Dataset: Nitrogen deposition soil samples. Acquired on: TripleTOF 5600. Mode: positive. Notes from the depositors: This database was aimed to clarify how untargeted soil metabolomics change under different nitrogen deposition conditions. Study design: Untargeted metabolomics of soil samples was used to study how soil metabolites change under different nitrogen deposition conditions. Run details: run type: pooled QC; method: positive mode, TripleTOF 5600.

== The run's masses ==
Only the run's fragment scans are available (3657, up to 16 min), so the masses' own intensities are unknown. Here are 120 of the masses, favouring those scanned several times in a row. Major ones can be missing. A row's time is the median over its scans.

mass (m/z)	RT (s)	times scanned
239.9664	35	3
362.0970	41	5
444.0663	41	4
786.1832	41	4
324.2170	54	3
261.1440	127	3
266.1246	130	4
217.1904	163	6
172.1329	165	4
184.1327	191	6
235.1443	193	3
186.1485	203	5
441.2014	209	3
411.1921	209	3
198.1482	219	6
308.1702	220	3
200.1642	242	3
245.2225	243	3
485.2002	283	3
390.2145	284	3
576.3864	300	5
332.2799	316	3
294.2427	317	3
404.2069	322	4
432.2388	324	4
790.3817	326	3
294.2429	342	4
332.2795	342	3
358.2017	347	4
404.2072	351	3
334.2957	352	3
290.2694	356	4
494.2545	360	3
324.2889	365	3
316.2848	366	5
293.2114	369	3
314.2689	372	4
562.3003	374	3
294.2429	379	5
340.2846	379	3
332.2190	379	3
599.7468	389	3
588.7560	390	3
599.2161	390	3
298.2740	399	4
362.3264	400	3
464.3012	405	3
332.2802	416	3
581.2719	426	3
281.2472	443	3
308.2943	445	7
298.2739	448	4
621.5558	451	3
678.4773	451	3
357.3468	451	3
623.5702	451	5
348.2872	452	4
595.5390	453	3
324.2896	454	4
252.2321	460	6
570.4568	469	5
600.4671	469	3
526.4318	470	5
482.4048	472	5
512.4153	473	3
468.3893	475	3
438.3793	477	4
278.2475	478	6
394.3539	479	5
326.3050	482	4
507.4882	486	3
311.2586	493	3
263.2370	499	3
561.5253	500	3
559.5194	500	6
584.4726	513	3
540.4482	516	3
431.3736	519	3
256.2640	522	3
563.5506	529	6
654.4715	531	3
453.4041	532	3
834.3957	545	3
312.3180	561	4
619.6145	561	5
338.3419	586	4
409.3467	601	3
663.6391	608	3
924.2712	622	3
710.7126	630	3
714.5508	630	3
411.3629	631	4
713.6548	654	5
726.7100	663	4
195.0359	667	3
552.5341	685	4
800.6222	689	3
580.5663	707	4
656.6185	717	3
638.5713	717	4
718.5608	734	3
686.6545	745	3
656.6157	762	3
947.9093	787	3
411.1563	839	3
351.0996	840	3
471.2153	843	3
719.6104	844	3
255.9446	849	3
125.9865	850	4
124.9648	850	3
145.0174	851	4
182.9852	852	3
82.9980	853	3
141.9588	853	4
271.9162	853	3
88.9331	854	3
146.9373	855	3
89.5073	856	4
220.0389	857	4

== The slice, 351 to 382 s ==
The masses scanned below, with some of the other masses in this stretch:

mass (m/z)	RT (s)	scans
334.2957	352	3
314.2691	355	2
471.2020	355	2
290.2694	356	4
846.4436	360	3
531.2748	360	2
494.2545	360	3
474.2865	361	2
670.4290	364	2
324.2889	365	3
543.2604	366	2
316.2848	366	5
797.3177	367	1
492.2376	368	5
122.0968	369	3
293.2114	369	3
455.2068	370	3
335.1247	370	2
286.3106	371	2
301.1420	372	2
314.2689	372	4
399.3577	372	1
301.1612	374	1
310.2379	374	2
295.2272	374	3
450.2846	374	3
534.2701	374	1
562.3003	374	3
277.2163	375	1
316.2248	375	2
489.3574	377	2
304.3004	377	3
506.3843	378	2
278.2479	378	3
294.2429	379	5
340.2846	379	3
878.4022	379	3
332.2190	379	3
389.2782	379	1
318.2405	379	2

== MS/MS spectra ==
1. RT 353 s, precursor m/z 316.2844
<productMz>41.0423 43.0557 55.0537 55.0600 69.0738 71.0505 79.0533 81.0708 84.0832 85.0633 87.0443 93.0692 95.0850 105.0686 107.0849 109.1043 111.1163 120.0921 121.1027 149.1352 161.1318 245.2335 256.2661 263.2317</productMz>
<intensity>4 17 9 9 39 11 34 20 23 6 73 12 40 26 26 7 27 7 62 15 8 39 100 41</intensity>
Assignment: The ion is C18H38NO3+. A better scan would help confirm this.

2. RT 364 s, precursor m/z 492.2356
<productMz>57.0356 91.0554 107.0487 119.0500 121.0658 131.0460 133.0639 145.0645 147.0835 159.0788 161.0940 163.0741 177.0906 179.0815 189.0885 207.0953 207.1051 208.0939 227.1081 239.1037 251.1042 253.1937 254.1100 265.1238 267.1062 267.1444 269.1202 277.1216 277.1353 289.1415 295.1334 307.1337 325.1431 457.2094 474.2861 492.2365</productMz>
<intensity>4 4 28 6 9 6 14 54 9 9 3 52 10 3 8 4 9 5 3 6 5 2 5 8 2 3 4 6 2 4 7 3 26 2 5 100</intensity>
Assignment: C29H34NO6+; most likely C29H30O6 as [M+NH4]+. No structure assigned. Confidence 0.98.
Peak formulas, by exact mass:
  m/z 91.0554 C7H7+
  m/z 107.0487 C7H7O+
  m/z 119.0500 C8H7O+
  m/z 121.0658 C8H9O+
  m/z 133.0639 C9H9O+
  m/z 145.0645 C10H9O+
  m/z 177.0906 C11H13O2+
  m/z 207.1051 C15H13N+•
  m/z 227.1081 C15H15O2+
  m/z 253.1937 C19H25+
  m/z 265.1238 C18H17O2+
  m/z 277.1216 C19H17O2+
  m/z 295.1334 C19H19O3+
  m/z 307.1337 C20H19O3+
  m/z 325.1431 C20H21O4+
  m/z 492.2365 precursor
Ranked candidates for C29H30O6 [M+NH4]+:
  CC(c1ccc(OCC2CO2)cc1)(c1ccc(OCC2CO2)cc1)c1ccc(OCC2CO2)cc1: 0.12
  c1cc(OCC2CO2)ccc1Cc1ccc(OCC2CO2)c(Cc2ccc(OCC3CO3)cc2)c1: 0.05
  something else: 0.83

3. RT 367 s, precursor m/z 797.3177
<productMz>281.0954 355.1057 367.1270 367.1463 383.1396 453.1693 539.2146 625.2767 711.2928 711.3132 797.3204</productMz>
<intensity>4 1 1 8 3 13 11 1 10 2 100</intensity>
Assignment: Ion formula probably C36H54NaO18+. This ion alone may not settle the call.

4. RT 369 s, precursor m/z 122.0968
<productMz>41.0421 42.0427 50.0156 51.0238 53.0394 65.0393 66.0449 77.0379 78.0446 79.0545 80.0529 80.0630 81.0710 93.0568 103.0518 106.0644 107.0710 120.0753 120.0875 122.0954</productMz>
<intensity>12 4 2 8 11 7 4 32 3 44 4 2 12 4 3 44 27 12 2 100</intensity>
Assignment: C8H12N+; most likely C8H11N as [M+H]+. No structure assigned. Confidence 0.97. Likely class: Pyridines and derivatives.
Peak formulas, by exact mass:
  m/z 51.0238 C4H3+ loss of C4H9N
  m/z 53.0394 C4H5+ loss of C4H7N
  m/z 65.0393 C5H5+ loss of C3H7N
  m/z 77.0379 C6H5+ loss of C2H7N
  m/z 79.0545 C6H7+ loss of C2H5N
  m/z 81.0710 C6H9+ loss of C2H3N
  m/z 106.0644 C7H8N+ loss of CH4
  m/z 122.0954 precursor
Ranked candidates for C8H11N [M+H]+:
  2,4,6-Trimethylpyridine, Cc1cc(C)nc(C)c1: 0.28
  2,3,6-trimethylpyridine, Cc1ccc(C)c(C)n1: 0.06
  2,3,5-Trimethylpyridine, Cc1cnc(C)c(C)c1: 0.04
  something else: 0.62

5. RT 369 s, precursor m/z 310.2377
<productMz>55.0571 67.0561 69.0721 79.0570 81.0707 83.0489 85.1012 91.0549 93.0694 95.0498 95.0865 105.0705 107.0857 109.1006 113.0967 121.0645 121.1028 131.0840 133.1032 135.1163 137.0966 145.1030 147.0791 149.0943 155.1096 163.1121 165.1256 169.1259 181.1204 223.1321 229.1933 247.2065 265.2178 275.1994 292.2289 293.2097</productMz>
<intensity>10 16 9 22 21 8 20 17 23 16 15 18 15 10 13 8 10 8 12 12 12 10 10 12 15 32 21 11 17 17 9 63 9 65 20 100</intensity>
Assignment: The ion is C18H32NO3+. Confidence 0.99.
Peak formulas, by exact mass:
  m/z 81.0707 C6H9+
  m/z 83.0489 C5H7O+
  m/z 85.1012 C6H13+
  m/z 91.0549 C7H7+
  m/z 93.0694 C7H9+
  m/z 95.0498 C6H7O+
  m/z 95.0865 C7H11+
  m/z 105.0705 C8H9+
  m/z 107.0857 C8H11+
  m/z 109.1006 C8H13+
  m/z 113.0967 C7H13O+
  m/z 121.0645 C8H9O+
  m/z 135.1163 C10H15+
  m/z 137.0966 C9H13O+
  m/z 163.1121 C11H15O+
  m/z 223.1321 C13H19O3+ loss of C5H13N
  m/z 247.2065 C17H27O+ loss of CH5NO2
  m/z 265.2178 C17H29O2+ loss of CH3NO
  m/z 275.1994 C18H27O2+ loss of H2O + NH3
  m/z 292.2289 C18H30NO2+ loss of H2O
  m/z 293.2097 C18H29O3+ loss of NH3

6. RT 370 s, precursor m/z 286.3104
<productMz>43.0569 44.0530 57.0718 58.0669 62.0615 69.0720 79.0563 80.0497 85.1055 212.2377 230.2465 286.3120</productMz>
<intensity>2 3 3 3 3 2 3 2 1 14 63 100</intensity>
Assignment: C18H40NO+; most likely C18H39NO as [M+H]+. No structure assigned. Confidence 0.92.
Peak formulas, by exact mass:
  m/z 212.2377 C14H30N+ loss of C4H10O
  m/z 230.2465 C14H32NO+ loss of C4H8
  m/z 286.3120 precursor

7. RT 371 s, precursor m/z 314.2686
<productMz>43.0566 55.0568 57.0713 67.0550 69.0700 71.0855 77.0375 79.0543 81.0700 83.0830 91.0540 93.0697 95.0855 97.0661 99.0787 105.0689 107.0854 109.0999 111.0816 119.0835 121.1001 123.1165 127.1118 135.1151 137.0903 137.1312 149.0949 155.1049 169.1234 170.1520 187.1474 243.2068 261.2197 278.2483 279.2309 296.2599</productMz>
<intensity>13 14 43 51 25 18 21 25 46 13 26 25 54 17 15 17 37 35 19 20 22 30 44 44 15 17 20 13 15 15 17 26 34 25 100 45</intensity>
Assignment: The ion is C18H36NO3+. Confidence 1.00.
Peak formulas, by exact mass:
  m/z 67.0550 C5H7+
  m/z 69.0700 C5H9+
  m/z 71.0855 C5H11+
  m/z 77.0375 C6H5+
  m/z 79.0543 C6H7+
  m/z 81.0700 C6H9+
  m/z 91.0540 C7H7+
  m/z 93.0697 C7H9+
  m/z 95.0855 C7H11+
  m/z 105.0689 C8H9+
  m/z 107.0854 C8H11+
  m/z 111.0816 C7H11O+
  m/z 121.1001 C9H13+
  m/z 123.1165 C9H15+
  m/z 127.1118 C8H15O+
  m/z 169.1234 C10H17O2+
  m/z 261.2197 C18H29O+ loss of 2 H2O + NH3
  m/z 278.2483 C18H32NO+ loss of 2 H2O
  m/z 279.2309 C18H31O2+ loss of H2O + NH3
  m/z 296.2599 C18H34NO2+ loss of H2O

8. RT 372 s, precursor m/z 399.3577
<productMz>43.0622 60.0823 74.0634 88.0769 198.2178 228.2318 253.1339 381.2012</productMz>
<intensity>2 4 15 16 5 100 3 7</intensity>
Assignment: C23H47N2O3+; most likely C23H46N2O3 as [M+H]+. No structure assigned. Confidence 0.95.
Peak formulas, by exact mass:
  m/z 88.0769 C4H10NO+
  m/z 228.2318 C14H30NO+

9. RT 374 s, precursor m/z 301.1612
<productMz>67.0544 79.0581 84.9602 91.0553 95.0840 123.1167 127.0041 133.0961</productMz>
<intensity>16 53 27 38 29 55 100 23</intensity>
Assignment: Small ions: 123.1167 C9H15+, 91.0553 C7H7+, 67.0544 C5H7+. Formula: undetermined. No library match.

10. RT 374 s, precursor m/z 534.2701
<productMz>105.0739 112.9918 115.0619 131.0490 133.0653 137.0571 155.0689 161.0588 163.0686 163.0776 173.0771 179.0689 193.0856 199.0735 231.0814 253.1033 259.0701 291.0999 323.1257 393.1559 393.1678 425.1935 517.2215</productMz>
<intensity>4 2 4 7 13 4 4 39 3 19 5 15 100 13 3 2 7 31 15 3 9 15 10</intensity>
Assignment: C28H40NO9+; most likely C28H36O9 as [M+NH4]+. No structure assigned. Confidence 0.98. Likely class: Phenols.
Peak formulas, by exact mass:
  m/z 131.0490 C9H7O+
  m/z 133.0653 C9H9O+
  m/z 161.0588 C10H9O2+
  m/z 193.0856 C11H13O3+
  m/z 291.0999 C19H15O3+
  m/z 425.1935 C25H29O6+

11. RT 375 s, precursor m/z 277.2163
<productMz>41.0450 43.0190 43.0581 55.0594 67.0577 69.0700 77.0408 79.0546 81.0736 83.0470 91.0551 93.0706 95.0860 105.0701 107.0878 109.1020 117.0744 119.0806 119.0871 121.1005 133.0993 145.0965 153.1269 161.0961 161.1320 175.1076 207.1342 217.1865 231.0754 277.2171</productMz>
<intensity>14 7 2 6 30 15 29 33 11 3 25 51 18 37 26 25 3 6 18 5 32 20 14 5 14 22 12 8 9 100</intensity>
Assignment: The ion is C18H29O2+. Confidence 1.00.
Peak formulas, by exact mass:
  m/z 43.0190 C2H3O+
  m/z 69.0700 C5H9+
  m/z 79.0546 C6H7+
  m/z 91.0551 C7H7+
  m/z 93.0706 C7H9+
  m/z 95.0860 C7H11+
  m/z 105.0701 C8H9+
  m/z 109.1020 C8H13+
  m/z 121.1005 C9H13+
  m/z 153.1269 C10H17O+
  m/z 161.0961 C11H13O+
  m/z 161.1320 C12H17+
  m/z 277.2171 precursor

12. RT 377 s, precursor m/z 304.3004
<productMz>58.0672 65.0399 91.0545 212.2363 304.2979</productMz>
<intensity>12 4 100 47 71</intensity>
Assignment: [M]+ of C21H38N: Benzododecinium, CCCCCCCCCCCC[N+](C)(C)Cc1ccccc1, or an isomer much like it. Confidence 0.96. Likely class: Benzene and substituted derivatives.
Peak formulas, by exact mass:
  m/z 91.0545 C7H7+
  m/z 212.2363 C14H30N+ loss of C7H8
  m/z 304.2979 precursor
Ranked candidates for C21H38N [M]+:
  Benzododecinium, CCCCCCCCCCCC[N+](C)(C)Cc1ccccc1: 0.48
  something else: 0.52

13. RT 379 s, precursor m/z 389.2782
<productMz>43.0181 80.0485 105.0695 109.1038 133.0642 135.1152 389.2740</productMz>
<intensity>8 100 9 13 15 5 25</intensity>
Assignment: Small ions: 105.0695 C8H9+, 43.0181 C2H3O+. Candidate ion formulas, none certain: C23H37N2O3+, score 0.26. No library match.

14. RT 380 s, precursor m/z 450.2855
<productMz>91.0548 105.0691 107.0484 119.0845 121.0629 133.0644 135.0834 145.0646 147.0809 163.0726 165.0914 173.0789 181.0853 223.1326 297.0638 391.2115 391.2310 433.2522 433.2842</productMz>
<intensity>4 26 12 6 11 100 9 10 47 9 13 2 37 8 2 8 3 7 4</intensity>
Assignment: C25H40NO6+; most likely C25H36O6 as [M+NH4]+. No structure assigned. Confidence 0.99. Likely class: Benzene and substituted derivatives.
Peak formulas, by exact mass:
  m/z 105.0691 C8H9+
  m/z 107.0484 C7H7O+
  m/z 119.0845 C9H11+
  m/z 133.0644 C9H9O+
  m/z 145.0646 C10H9O+
  m/z 147.0809 C10H11O+
  m/z 165.0914 C10H13O2+
  m/z 181.0853 C10H13O3+
  m/z 223.1326 C13H19O3+
  m/z 391.2115 C22H31O6+ loss of C3H9N

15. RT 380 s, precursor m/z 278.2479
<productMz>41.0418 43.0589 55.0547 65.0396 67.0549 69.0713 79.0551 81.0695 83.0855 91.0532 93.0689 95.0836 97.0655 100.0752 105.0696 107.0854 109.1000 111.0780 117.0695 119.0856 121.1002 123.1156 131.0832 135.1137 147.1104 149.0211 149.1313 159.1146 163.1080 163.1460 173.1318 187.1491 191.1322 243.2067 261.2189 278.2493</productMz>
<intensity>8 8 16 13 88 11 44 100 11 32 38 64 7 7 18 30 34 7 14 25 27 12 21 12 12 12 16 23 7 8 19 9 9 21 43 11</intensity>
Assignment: The ion is C18H32NO+. Confidence 0.98.
Peak formulas, by exact mass:
  m/z 55.0547 C4H7+
  m/z 65.0396 C5H5+
  m/z 67.0549 C5H7+
  m/z 79.0551 C6H7+
  m/z 81.0695 C6H9+
  m/z 83.0855 C6H11+
  m/z 91.0532 C7H7+
  m/z 93.0689 C7H9+
  m/z 97.0655 C6H9O+
  m/z 100.0752 C5H10NO+
  m/z 105.0696 C8H9+
  m/z 107.0854 C8H11+
  m/z 117.0695 C9H9+
  m/z 119.0856 C9H11+
  m/z 121.1002 C9H13+
  m/z 278.2493 precursor

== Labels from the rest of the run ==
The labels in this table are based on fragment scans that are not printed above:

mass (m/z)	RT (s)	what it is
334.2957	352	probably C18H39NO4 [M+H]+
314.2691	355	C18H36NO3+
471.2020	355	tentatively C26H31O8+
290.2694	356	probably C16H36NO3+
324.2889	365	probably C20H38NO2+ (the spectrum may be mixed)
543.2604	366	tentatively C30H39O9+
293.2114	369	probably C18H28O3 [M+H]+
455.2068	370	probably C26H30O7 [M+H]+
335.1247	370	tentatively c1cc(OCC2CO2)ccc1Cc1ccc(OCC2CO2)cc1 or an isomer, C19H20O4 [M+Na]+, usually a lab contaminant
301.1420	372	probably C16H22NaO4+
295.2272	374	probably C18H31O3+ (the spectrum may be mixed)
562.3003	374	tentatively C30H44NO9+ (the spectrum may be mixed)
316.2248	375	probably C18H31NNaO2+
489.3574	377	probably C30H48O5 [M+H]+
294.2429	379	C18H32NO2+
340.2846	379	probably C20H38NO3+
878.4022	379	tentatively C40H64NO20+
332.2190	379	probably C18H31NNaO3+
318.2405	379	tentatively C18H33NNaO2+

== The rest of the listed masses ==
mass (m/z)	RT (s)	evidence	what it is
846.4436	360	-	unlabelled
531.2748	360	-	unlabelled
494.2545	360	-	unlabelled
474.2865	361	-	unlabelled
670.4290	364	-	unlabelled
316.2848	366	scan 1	probably C18H38NO3+
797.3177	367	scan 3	tentatively C36H54NaO18+
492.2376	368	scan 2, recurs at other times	probably C29H30O6 [M+NH4]+ (perhaps background, or a peak's tail)
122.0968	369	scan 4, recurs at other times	probably C8H11N [M+H]+ (perhaps background, or a peak's tail)
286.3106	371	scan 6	probably C18H39NO [M+H]+
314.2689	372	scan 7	C18H36NO3+
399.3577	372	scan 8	probably C23H46N2O3 [M+H]+
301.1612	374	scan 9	unlabelled
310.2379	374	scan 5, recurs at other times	C18H32NO3+ (perhaps background, or a peak's tail)
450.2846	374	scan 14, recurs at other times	probably C25H36O6 [M+NH4]+ (perhaps background, or a peak's tail)
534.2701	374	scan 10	probably C28H36O9 [M+NH4]+
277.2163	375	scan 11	C18H29O2+
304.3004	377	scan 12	Benzododecinium or an isomer, C21H38N [M]+, usually a lab contaminant
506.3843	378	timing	probably [M+NH4]+ of the molecule that gives 489.3574 (C30H48O5)
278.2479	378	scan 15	C18H32NO+
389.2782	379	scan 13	unlabelled

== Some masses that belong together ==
- At 377 s, 2 masses probably come from one molecule, C30H48O5: 489.3574 [M+H]+ and 506.3843 [M+NH4]+.